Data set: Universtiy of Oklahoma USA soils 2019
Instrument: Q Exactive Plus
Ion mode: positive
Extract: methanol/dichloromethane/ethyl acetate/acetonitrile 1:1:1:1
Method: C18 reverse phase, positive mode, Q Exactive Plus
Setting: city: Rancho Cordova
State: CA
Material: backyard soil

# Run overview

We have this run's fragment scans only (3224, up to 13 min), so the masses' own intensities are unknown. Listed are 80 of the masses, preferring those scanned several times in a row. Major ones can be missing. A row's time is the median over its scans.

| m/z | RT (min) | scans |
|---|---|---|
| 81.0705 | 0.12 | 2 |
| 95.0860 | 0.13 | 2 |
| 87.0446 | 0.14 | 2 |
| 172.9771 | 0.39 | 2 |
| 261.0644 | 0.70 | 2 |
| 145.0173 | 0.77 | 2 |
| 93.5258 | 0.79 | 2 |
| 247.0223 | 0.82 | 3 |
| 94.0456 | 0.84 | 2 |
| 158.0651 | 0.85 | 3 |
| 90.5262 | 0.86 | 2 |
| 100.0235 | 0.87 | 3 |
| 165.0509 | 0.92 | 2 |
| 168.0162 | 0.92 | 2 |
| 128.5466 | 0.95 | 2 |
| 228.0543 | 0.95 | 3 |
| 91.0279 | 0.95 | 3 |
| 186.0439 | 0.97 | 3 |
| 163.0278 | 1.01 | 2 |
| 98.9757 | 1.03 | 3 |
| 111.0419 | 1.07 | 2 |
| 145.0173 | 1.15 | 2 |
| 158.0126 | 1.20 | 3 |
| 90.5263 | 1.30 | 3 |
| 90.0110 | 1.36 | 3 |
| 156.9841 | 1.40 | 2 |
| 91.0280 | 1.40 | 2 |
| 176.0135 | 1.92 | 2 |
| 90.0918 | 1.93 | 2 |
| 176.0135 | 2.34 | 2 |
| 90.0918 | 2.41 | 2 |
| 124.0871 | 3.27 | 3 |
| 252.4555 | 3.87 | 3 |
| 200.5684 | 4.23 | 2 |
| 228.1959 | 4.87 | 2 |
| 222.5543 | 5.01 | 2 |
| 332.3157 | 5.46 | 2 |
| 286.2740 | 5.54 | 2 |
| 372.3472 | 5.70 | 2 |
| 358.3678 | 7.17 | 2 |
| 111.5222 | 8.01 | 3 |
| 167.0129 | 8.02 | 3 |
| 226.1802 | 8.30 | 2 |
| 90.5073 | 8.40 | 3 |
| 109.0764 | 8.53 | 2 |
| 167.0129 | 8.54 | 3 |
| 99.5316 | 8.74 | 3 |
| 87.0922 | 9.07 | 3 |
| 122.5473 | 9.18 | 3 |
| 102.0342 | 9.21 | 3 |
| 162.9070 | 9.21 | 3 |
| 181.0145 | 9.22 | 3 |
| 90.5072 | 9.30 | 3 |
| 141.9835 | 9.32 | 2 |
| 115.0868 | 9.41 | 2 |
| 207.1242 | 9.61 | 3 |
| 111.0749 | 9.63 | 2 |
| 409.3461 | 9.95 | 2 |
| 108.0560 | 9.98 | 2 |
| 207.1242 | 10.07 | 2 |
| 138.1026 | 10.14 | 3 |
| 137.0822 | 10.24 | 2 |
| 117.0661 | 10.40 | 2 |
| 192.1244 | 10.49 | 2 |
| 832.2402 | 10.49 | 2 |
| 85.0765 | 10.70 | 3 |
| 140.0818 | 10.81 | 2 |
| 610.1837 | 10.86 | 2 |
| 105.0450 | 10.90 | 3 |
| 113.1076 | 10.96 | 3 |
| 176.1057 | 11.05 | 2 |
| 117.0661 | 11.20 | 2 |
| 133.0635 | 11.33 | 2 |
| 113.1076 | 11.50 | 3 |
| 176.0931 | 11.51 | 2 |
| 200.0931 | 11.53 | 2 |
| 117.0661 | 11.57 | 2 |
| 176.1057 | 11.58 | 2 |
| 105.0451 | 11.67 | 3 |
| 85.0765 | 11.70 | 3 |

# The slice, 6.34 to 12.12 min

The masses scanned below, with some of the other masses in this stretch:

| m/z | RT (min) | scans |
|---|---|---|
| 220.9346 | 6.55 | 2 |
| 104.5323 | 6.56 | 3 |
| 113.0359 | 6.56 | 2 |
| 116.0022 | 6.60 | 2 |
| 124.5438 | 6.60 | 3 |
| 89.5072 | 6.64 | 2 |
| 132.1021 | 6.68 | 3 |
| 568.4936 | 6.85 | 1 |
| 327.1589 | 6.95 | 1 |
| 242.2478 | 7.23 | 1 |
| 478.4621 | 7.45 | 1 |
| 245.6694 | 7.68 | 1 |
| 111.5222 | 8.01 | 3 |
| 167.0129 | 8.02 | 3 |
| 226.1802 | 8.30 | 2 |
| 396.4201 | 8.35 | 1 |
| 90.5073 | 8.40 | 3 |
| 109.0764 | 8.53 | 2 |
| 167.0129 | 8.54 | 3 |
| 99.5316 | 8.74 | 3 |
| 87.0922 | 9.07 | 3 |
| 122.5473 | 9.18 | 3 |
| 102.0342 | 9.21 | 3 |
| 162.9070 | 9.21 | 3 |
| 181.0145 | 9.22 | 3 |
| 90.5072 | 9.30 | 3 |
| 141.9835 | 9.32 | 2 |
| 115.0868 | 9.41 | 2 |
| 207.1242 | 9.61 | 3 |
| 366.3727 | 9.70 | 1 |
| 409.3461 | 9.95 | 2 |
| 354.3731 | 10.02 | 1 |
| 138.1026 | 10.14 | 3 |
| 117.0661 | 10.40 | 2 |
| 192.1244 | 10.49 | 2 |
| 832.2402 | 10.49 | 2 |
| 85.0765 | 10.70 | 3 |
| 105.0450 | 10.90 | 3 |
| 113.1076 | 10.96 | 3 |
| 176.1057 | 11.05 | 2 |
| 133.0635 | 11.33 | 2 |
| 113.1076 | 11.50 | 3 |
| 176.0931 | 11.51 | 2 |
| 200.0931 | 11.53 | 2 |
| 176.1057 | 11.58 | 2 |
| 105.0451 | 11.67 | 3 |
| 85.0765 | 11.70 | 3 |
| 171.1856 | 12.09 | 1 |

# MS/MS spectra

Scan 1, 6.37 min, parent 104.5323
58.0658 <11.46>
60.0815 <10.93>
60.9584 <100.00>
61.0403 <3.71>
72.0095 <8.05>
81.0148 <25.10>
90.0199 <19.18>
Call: No annotation.

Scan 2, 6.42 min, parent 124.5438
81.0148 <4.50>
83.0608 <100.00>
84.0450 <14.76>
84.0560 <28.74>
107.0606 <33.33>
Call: Not annotated.

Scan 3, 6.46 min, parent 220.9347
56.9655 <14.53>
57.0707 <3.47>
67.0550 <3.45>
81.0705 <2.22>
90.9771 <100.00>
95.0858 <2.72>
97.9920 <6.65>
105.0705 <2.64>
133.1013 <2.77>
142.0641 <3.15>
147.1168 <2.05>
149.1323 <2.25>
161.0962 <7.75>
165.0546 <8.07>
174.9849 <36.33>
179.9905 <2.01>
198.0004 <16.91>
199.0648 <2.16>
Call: Reads as inorganic or metal-containing ion. (p = 0.80)

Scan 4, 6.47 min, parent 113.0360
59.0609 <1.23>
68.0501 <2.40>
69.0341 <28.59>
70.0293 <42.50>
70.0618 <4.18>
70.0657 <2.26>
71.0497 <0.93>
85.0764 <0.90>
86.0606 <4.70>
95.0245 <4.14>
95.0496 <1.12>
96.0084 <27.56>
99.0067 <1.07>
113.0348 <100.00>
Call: Tentatively Uracil, O=c1cc[nH]c(=O)[nH]1 (C4H4N2O2, [M+H]+). (p = 0.52).
Assigned peaks: 70.0293 C3H4NO+ loss of HNCO; 95.0245 C4H3N2O+ loss of H2O; 96.0084 C4H2NO2+ loss of NH3; 113.0348 C4H5N2O2+ (precursor)
Structure candidates for C4H4N2O2 [M+H]+, most likely first: Uracil, O=c1cc[nH]c(=O)[nH]1: 0.52; none of these: 0.48

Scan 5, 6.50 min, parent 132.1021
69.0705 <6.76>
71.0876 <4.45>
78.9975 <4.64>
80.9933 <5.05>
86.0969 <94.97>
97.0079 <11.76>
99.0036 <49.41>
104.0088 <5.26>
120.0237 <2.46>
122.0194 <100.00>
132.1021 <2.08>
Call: Ion C6H14NO2+, likely [M+H]+ of C6H13NO2; structure open. Some main peaks are unassigned, so the spectrum may be mixed.

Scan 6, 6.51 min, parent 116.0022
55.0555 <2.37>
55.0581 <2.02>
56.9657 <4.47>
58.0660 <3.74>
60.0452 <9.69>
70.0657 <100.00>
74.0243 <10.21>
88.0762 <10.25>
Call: No confident match or formula.

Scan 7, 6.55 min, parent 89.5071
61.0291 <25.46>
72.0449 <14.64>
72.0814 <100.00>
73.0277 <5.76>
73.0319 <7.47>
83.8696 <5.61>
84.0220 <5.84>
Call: No confident match or formula.

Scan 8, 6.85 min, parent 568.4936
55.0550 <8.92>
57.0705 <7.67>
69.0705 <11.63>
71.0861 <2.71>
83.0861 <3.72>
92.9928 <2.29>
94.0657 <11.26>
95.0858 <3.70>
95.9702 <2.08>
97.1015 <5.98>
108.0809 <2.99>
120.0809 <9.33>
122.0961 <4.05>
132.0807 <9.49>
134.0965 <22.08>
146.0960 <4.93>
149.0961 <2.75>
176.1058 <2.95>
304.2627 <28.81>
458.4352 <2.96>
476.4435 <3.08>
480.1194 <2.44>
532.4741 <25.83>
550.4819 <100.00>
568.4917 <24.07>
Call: Ion formula probably C34H66NO5+. (p = 0.74).
Assigned peaks: 55.0550 C4H7+; 57.0705 C4H9+; 69.0705 C5H9+; 94.0657 C6H8N+; 97.1015 C7H13+; 120.0809 C8H10N+; 122.0961 C8H12N+; 132.0807 C9H10N+; 134.0965 C9H12N+; 146.0960 C10H12N+; 532.4741 C34H62NO3+ loss of 2 H2O; 550.4819 C34H64NO4+ loss of H2O; 568.4917 C34H66NO5+ (precursor)

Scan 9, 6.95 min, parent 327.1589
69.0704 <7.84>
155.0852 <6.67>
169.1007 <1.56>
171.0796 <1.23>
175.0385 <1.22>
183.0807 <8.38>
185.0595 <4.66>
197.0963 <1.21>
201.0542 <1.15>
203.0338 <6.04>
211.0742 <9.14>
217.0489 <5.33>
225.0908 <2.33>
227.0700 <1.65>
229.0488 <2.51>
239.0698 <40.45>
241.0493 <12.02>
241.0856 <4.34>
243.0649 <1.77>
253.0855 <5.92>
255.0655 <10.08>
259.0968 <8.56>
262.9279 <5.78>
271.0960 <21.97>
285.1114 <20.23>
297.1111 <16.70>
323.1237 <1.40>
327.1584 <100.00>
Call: Ion C20H23O4+, likely [M+H]+ of C20H22O4; structure open. (p = 0.97).
Assigned peaks: 69.0704 C5H9+; 155.0852 C12H11+; 183.0807 C13H11O+; 185.0595 C12H9O2+; 203.0338 C11H7O4+; 225.0908 C15H13O2+; 227.0700 C14H11O3+; 239.0698 C15H11O3+ loss of C5H12O; 241.0493 C14H9O4+ loss of C6H14; 241.0856 C15H13O3+ loss of C5H10O; 243.0649 C14H11O4+ loss of C6H12; 253.0855 C16H13O3+ loss of C4H10O; 255.0655 C15H11O4+ loss of C5H12; 259.0968 C15H15O4+ loss of C5H8; 271.0960 C16H15O4+ loss of C4H8; 327.1584 C20H23O4+ (precursor)
Structure candidates for C20H22O4 [M+H]+, most likely first: Dentatin, C=CC(C)(C)c1c2c(c(OC)c3ccc(=O)oc13)C=CC(C)(C)O2: 0.29; C=CC(C)(C)c1c(OC)c2c(c3ccc(=O)oc13)OC(C)(C)C=C2: 0.17; none of these: 0.54

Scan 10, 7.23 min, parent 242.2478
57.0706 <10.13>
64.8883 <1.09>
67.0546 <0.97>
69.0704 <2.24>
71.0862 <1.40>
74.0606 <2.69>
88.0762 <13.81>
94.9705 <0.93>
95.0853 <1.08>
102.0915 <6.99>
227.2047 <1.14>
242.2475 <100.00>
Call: [M+H]+ of C15H31NO; a weak lead is Pentadecanamide, CCCCCCCCCCCCCCC(N)=O or something close to it. (p = 0.52). Likely class: Fatty Acyls.
Assigned peaks: 57.0706 C4H9+; 67.0546 C5H7+; 69.0704 C5H9+; 71.0862 C5H11+; 74.0606 C3H8NO+; 88.0762 C4H10NO+; 95.0853 C7H11+; 102.0915 C5H12NO+; 242.2475 C15H32NO+ (precursor)
Structure candidates for C15H31NO [M+H]+, most likely first: Pentadecanamide, CCCCCCCCCCCCCCC(N)=O: 0.29; none of these: 0.71

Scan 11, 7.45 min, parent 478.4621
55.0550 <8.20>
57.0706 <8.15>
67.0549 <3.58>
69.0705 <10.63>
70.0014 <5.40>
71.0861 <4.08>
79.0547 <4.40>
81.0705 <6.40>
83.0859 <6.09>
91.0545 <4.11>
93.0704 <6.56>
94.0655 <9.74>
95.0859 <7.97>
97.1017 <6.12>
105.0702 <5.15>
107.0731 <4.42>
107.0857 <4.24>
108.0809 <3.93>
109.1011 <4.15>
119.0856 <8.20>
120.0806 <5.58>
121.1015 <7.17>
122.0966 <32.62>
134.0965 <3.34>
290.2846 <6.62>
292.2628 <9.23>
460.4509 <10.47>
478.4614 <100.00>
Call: Ion formula probably C31H60NO2+. (p = 0.53).
Assigned peaks: 55.0550 C4H7+; 57.0706 C4H9+; 67.0549 C5H7+; 69.0705 C5H9+; 71.0861 C5H11+; 79.0547 C6H7+; 81.0705 C6H9+; 83.0859 C6H11+; 91.0545 C7H7+; 93.0704 C7H9+; 94.0655 C6H8N+; 95.0859 C7H11+; 97.1017 C7H13+; 105.0702 C8H9+; 107.0731 C7H9N+•; 107.0857 C8H11+; 108.0809 C7H10N+; 109.1011 C8H13+; 119.0856 C9H11+; 120.0806 C8H10N+; 121.1015 C9H13+; 122.0966 C8H12N+; 134.0965 C9H12N+; 290.2846 C20H36N+; 460.4509 C31H58NO+ loss of H2O; 478.4614 C31H60NO2+ (precursor)

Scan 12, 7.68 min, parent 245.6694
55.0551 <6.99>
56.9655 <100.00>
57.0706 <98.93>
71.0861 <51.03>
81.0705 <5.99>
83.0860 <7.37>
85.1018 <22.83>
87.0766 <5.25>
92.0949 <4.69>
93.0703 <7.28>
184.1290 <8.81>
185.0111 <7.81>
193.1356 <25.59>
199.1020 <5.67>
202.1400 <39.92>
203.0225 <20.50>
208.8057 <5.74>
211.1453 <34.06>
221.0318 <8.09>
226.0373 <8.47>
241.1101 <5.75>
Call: Unknown.

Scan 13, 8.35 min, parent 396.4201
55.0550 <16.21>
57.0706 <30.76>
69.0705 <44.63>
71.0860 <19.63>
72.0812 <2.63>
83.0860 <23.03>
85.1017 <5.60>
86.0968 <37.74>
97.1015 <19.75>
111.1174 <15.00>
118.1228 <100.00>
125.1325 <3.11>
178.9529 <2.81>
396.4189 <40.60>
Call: Ion C26H54NO+, likely [M+H]+ of C26H53NO; structure open. (p = 0.73).
Assigned peaks: 55.0550 C4H7+; 57.0706 C4H9+; 69.0705 C5H9+; 71.0860 C5H11+; 83.0860 C6H11+; 85.1017 C6H13+; 86.0968 C5H12N+; 97.1015 C7H13+; 111.1174 C8H15+; 118.1228 C6H16NO+; 396.4189 C26H54NO+ (precursor)

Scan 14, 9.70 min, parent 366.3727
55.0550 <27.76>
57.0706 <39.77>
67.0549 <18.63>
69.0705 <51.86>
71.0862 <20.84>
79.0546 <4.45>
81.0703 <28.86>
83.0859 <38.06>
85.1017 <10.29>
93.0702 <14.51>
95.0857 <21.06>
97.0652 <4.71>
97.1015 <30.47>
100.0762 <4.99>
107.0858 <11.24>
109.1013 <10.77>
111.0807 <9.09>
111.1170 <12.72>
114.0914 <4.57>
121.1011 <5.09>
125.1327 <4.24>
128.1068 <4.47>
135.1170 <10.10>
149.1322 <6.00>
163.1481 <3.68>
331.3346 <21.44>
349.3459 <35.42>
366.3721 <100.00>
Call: Ion formula C24H48NO+; adduct and structure open. (p = 1.00). Likely class: Fatty Acyls.
Assigned peaks: 55.0550 C4H7+; 57.0706 C4H9+; 67.0549 C5H7+; 69.0705 C5H9+; 71.0862 C5H11+; 79.0546 C6H7+; 81.0703 C6H9+; 83.0859 C6H11+; 85.1017 C6H13+; 93.0702 C7H9+; 95.0857 C7H11+; 97.0652 C6H9O+; 97.1015 C7H13+; 100.0762 C5H10NO+; 107.0858 C8H11+; 109.1013 C8H13+; 111.0807 C7H11O+; 111.1170 C8H15+; 114.0914 C6H12NO+; 121.1011 C9H13+; 125.1327 C9H17+; 128.1068 C7H14NO+; 135.1170 C10H15+; 149.1322 C11H17+; 163.1481 C12H19+; 349.3459 C24H45O+ loss of NH3; 366.3721 C24H48NO+ (precursor)

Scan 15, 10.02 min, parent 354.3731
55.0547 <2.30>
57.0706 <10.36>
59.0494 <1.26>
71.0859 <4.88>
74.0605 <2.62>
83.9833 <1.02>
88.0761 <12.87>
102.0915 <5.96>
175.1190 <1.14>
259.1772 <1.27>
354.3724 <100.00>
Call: Ion C23H48NO+, likely [M+H]+ of C23H47NO; structure open. (p = 0.96). Likely class: Fatty Acyls.
Assigned peaks: 55.0547 C4H7+; 57.0706 C4H9+; 59.0494 C3H7O+; 71.0859 C5H11+; 74.0605 C3H8NO+; 88.0761 C4H10NO+; 102.0915 C5H12NO+; 354.3724 C23H48NO+ (precursor)
Structure candidates for C23H47NO [M+H]+, most likely first: tricosanamide, CCCCCCCCCCCCCCCCCCCCCCC(N)=O: 0.49; none of these: 0.51

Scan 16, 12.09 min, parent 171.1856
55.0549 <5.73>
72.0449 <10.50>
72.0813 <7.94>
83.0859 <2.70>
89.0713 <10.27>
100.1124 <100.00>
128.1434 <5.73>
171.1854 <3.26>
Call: Ion C10H23N2+, likely [M+H]+ of C10H22N2; structure open. (p = 0.89).
Assigned peaks: 55.0549 C4H7+; 72.0813 C4H10N+ loss of C6H13N; 100.1124 C6H14N+ loss of C4H9N; 128.1434 C8H18N+ loss of C2H5N; 171.1854 C10H23N2+ (precursor)

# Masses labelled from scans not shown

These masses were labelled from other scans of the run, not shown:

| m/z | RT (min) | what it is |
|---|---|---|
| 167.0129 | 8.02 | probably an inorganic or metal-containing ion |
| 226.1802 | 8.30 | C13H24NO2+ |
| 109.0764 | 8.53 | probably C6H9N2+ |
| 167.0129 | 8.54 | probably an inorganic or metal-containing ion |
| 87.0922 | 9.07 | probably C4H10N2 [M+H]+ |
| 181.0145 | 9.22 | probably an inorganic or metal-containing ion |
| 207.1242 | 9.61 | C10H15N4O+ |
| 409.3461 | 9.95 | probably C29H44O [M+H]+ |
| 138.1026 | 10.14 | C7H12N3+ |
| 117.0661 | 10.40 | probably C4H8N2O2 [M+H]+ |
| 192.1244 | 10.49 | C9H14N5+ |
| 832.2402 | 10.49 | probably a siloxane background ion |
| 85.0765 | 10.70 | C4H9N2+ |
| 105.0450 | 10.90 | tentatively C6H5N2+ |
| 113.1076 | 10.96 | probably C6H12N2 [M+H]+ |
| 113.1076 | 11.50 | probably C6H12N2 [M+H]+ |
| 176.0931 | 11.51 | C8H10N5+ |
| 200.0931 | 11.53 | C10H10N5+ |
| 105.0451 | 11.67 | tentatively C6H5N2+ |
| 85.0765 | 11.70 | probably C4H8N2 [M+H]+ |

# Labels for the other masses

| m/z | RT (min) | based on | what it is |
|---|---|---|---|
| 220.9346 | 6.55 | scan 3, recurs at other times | probably an inorganic or metal-containing ion (perhaps background, or a peak's tail) |
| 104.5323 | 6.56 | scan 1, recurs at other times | unlabelled (perhaps background, or a peak's tail) |
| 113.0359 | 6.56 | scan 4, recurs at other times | tentatively Uracil, C4H4N2O2 [M+H]+ (perhaps background, or a peak's tail) |
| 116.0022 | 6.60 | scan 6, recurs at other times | unlabelled (perhaps background, or a peak's tail) |
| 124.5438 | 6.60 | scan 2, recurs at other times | unlabelled (perhaps background, or a peak's tail) |
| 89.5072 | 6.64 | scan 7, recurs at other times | unlabelled (perhaps background, or a peak's tail) |
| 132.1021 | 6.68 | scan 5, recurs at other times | probably C6H13NO2 [M+H]+ (the spectrum may be mixed) (perhaps background, or a peak's tail) |
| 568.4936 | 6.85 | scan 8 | tentatively C34H66NO5+ |
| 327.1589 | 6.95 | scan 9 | probably C20H22O4 [M+H]+ |
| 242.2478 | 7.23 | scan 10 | tentatively Pentadecanamide or an isomer, C15H31NO [M+H]+ |
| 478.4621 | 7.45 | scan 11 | tentatively C31H60NO2+ |
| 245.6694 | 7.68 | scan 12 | unlabelled |
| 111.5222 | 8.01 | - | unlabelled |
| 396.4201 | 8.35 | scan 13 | probably C26H53NO [M+H]+ |
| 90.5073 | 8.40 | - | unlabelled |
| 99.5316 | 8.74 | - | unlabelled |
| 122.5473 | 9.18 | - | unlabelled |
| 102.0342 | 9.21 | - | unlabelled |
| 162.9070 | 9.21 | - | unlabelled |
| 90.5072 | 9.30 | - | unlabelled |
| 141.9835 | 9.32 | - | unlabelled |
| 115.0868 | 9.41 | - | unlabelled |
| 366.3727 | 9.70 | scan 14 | C24H48NO+ |
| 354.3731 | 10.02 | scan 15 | probably C23H47NO [M+H]+ |
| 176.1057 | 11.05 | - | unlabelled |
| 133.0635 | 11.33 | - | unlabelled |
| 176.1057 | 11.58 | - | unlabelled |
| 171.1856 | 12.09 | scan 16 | probably C10H22N2 [M+H]+ |